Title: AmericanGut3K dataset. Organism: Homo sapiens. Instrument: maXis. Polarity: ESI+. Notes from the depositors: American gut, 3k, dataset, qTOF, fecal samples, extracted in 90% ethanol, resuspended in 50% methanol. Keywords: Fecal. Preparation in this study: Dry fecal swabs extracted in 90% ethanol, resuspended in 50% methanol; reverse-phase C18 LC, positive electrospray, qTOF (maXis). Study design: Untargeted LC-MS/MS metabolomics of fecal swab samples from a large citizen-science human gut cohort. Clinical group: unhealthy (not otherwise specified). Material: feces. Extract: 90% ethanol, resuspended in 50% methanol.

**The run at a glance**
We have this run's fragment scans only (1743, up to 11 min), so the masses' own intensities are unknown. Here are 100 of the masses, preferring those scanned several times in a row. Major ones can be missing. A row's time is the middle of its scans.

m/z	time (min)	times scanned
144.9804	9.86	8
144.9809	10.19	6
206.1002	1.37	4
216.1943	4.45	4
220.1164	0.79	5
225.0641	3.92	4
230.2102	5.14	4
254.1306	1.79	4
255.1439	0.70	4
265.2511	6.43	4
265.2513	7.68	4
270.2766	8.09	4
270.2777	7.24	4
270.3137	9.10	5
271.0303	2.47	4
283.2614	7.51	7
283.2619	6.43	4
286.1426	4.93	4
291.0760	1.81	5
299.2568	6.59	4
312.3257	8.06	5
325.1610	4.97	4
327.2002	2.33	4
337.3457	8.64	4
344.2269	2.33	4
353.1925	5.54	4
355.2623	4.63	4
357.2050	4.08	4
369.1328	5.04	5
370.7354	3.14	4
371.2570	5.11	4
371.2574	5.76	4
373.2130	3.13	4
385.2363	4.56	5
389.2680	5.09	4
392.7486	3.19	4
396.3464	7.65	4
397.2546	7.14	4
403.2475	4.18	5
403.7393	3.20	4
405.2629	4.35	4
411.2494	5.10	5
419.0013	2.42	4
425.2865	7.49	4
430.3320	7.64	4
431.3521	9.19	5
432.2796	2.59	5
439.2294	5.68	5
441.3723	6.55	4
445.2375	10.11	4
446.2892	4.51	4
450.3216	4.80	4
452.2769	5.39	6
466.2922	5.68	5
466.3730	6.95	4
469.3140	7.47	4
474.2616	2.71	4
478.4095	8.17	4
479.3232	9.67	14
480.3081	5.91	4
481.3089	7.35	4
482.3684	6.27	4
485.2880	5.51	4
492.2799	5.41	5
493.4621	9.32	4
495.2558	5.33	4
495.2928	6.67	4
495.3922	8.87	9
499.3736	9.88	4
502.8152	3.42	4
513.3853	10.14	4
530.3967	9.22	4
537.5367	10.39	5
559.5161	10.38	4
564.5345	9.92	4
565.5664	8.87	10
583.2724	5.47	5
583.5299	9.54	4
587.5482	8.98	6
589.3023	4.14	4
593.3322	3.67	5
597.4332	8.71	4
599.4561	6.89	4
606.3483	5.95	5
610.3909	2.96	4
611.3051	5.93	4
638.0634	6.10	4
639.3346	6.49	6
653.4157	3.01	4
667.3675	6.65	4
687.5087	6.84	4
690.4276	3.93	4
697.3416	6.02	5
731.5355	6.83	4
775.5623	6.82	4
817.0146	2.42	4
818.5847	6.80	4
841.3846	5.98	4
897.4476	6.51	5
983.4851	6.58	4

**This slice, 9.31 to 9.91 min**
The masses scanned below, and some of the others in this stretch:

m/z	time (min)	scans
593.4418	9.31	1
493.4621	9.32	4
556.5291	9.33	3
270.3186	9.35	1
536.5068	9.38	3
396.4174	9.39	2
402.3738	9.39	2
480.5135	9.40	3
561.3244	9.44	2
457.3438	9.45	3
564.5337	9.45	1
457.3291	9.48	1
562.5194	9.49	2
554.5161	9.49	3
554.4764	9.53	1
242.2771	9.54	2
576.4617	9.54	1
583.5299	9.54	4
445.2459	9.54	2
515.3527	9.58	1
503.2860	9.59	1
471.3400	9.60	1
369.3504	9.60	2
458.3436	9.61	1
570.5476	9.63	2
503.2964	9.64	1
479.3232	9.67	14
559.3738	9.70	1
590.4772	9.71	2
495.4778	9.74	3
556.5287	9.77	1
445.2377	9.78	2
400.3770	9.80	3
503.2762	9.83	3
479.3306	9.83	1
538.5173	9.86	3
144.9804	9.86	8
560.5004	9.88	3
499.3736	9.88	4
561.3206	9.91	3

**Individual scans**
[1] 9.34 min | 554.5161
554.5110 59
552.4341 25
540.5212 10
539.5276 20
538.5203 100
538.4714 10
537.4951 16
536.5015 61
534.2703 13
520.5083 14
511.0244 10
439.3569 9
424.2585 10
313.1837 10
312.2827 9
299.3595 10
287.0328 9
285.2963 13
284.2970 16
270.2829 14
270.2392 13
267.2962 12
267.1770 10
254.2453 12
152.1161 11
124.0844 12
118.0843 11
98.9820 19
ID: Ion formula probably C34H68NO4+.

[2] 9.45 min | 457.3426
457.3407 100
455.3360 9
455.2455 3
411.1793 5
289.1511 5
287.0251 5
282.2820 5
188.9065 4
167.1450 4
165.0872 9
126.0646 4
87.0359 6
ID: Ion formula probably C28H45N2O3+. A better scan would help confirm this.

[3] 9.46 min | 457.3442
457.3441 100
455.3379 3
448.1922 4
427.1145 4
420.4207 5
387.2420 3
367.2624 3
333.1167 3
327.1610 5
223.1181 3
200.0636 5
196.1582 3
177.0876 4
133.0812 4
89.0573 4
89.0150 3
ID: Ion formula probably C28H45N2O3+. A better scan would help confirm this.

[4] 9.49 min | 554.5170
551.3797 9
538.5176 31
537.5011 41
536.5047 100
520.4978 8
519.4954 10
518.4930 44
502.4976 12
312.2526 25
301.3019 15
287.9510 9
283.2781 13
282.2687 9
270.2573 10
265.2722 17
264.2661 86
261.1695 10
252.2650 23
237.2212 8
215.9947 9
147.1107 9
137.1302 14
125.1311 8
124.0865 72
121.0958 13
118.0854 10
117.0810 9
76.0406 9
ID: The ion is C34H68NO4+. A better scan would help confirm this.

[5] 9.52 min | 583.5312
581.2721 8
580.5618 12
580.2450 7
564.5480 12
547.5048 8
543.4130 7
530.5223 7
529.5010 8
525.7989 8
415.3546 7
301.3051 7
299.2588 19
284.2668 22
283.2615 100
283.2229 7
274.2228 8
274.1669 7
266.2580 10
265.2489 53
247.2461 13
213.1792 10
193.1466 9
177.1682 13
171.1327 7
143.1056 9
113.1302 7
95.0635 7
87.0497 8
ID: Ion formula probably C36H71O5+.

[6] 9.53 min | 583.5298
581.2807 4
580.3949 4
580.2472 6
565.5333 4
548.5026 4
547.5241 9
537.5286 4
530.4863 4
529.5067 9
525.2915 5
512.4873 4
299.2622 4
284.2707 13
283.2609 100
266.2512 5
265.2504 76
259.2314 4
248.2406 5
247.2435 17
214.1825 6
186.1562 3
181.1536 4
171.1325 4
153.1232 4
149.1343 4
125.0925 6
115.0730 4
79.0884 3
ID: The ion is C36H71O5+. A better scan would help confirm this. Confidence 0.95.
Annotated peaks:
  283.2609 C18H35O2+
  265.2504 C18H33O+

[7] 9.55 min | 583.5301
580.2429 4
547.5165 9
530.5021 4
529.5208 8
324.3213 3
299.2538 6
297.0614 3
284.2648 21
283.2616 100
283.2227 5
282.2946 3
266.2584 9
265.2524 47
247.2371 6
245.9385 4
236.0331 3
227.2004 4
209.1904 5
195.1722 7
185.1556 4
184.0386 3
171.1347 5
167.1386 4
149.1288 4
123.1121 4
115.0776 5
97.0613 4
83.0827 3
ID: The ion is C36H71O5+. A better scan would help confirm this. Confidence 0.92.
Annotated peaks:
  529.5208 C33H69O4+
  283.2616 C18H35O2+
  265.2524 C18H33O+
  227.2004 C14H27O2+
  209.1904 C14H25O+
Candidates for C36H70O5 [M+H]+, with the chance of each:
  12-(12-hydroxyoctadecanoyloxy)octadecanoic acid, CCCCCCC(O)CCCCCCCCCCC(=O)OC(CCCCCC)CCCCCCCCCCC(=O)O 8%
  2-(2-hexadecanoyloxyethoxy)ethyl hexadecanoate, CCCCCCCCCCCCCCCC(=O)OCCOCCOC(=O)CCCCCCCCCCCCCCC 4%
  4-(12-hydroxyoctadecanoyloxy)octadecanoic acid, CCCCCCCCCCCCCCC(CCC(=O)O)OC(=O)CCCCCCCCCCC(O)CCCCCC 3%
  12-(7-hydroxyoctadecanoyloxy)octadecanoic acid, CCCCCCCCCCCC(O)CCCCCC(=O)OC(CCCCCC)CCCCCCCCCCC(=O)O 3%
  other 82%

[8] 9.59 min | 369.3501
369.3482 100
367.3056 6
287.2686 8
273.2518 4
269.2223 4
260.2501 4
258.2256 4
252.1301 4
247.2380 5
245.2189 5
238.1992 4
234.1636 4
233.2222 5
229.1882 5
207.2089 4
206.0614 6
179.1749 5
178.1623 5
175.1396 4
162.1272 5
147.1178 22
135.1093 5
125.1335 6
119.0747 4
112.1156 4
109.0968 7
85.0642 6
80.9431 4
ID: The ion is C27H45+. A better scan would help confirm this.

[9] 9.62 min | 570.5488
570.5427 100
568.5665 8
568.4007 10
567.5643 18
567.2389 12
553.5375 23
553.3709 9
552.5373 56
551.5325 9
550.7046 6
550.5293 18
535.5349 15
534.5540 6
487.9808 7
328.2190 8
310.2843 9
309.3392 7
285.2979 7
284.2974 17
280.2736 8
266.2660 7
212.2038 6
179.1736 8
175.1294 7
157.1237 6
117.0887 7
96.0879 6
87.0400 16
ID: The ion is C35H72NO4+. A better scan would help confirm this.

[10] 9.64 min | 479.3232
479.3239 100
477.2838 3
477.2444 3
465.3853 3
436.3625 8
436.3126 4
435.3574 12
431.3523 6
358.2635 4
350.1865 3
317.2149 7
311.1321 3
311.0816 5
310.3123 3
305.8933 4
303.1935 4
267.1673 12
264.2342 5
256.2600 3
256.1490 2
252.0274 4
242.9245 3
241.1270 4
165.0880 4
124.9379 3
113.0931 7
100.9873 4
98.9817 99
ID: Ion formula probably C28H44N2NaO3+. Another ion of the same compound would help confirm this.

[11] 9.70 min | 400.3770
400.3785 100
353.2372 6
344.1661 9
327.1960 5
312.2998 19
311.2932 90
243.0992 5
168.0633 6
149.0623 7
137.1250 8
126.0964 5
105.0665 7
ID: Ion formula probably C24H50NO3+. Confidence 0.51.
Annotated peaks:
  400.3785 C24H50NO3+ precursor
  311.2932 C20H39O2+

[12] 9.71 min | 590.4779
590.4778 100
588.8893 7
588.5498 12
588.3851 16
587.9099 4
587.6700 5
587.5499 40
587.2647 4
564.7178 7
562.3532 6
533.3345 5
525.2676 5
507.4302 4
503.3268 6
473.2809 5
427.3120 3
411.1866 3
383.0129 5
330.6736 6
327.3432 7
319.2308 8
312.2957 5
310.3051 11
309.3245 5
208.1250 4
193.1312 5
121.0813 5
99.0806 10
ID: Ion formula probably C36H64NO5+. A better scan would help confirm this.

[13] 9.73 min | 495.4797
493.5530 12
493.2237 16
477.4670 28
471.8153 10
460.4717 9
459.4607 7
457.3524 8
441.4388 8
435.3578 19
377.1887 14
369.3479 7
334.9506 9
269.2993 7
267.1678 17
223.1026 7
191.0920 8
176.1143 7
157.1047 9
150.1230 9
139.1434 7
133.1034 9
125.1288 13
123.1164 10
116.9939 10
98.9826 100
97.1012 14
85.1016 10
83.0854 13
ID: Ion formula probably C32H63O3+. A better scan would help confirm this. Much of the strong signal is not assigned to this ion.

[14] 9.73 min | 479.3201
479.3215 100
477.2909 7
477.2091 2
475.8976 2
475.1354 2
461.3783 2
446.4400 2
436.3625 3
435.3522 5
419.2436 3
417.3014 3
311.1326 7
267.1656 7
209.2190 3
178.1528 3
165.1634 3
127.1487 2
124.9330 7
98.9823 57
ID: Ion formula probably C28H47O4S+. A better scan would help confirm this.

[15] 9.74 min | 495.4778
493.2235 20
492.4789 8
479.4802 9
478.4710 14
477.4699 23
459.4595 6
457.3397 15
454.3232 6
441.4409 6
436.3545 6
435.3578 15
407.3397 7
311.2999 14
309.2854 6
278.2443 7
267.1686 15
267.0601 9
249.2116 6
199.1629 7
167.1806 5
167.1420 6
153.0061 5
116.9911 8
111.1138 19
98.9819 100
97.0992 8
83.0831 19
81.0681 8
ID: Ion formula probably C32H63O3+. Much of the strong signal is not assigned to this ion.

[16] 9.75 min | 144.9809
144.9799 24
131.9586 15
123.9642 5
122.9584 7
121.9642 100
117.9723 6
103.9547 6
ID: Reads as inorganic or metal-containing ion. Confidence 0.80.

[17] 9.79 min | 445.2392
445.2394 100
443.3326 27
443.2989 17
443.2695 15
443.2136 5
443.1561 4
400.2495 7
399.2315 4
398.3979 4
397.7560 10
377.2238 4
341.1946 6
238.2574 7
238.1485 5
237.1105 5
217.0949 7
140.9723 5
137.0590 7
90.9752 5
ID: Ion formula probably C27H30FN4O+. A better scan would help confirm this.

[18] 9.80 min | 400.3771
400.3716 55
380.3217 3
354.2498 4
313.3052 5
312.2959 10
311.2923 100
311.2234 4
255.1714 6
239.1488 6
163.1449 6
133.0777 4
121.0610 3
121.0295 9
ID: Tentative formulas, best first: C24H50NO3+ 0.17.

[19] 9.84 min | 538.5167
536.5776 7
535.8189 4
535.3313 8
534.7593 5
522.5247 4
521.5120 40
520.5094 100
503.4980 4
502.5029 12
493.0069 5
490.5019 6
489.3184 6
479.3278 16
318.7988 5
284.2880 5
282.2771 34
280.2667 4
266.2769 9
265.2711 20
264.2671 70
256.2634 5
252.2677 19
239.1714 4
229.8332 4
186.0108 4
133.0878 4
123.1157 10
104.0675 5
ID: Lipid: Cer 18:1;O2/16:0 (C34H67NO3, [M+H]+). Double-bond positions are not determined.
Annotated peaks:
  520.5094 C34H66NO2+
  282.2771 C18H36NO+
  264.2671 C18H34N+
  256.2634 C16H34NO+
  252.2677 C17H34N+
  123.1157 C9H15+

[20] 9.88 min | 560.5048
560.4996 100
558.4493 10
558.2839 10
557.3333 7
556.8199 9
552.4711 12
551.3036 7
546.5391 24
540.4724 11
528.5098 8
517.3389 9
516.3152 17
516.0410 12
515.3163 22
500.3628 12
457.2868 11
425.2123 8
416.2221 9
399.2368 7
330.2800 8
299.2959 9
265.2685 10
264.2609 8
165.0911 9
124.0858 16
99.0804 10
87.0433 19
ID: Elutes with scan 19, and together they fit one molecule, C34H67NO3, as [M+H]+ there and [M+Na]+ here. Going by this scan only: The ion is C36H66NO3+. A better scan would help confirm this.

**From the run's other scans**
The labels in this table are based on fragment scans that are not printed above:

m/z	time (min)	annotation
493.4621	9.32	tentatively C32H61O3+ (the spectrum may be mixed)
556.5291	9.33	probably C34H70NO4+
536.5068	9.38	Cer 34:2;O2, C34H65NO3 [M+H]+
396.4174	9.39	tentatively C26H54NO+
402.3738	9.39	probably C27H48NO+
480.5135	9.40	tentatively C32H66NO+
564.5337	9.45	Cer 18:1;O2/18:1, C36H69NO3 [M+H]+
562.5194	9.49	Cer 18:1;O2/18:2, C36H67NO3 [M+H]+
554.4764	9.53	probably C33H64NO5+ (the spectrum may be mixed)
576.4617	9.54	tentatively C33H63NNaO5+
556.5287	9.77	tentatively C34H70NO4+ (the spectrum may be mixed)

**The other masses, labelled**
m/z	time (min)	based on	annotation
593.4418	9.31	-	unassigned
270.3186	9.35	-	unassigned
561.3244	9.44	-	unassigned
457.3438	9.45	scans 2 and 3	tentatively C28H45N2O3+
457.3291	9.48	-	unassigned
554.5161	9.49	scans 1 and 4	tentatively C34H68NO4+
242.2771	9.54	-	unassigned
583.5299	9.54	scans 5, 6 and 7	tentatively C36H71O5+
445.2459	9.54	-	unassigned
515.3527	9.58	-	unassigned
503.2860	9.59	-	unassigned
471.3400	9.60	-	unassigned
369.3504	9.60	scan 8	probably C27H45+
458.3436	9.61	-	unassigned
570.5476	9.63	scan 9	probably C35H72NO4+
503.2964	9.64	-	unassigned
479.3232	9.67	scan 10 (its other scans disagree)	tentatively C28H44N2NaO3+
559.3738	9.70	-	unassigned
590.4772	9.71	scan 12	tentatively C36H64NO5+
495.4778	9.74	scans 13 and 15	tentatively C32H63O3+ (the spectrum may be mixed)
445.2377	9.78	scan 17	tentatively C27H30FN4O+
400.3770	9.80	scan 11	tentatively C24H50NO3+
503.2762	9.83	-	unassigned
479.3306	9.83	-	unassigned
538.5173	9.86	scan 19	Cer 18:1;O2/16:0, C34H67NO3 [M+H]+
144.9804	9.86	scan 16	probably an inorganic or metal-containing ion
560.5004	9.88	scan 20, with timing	probably C36H66NO3+, though it may just be [M+Na]+ of the molecule that gives 538.5173 (Cer 18:1;O2/16:0)
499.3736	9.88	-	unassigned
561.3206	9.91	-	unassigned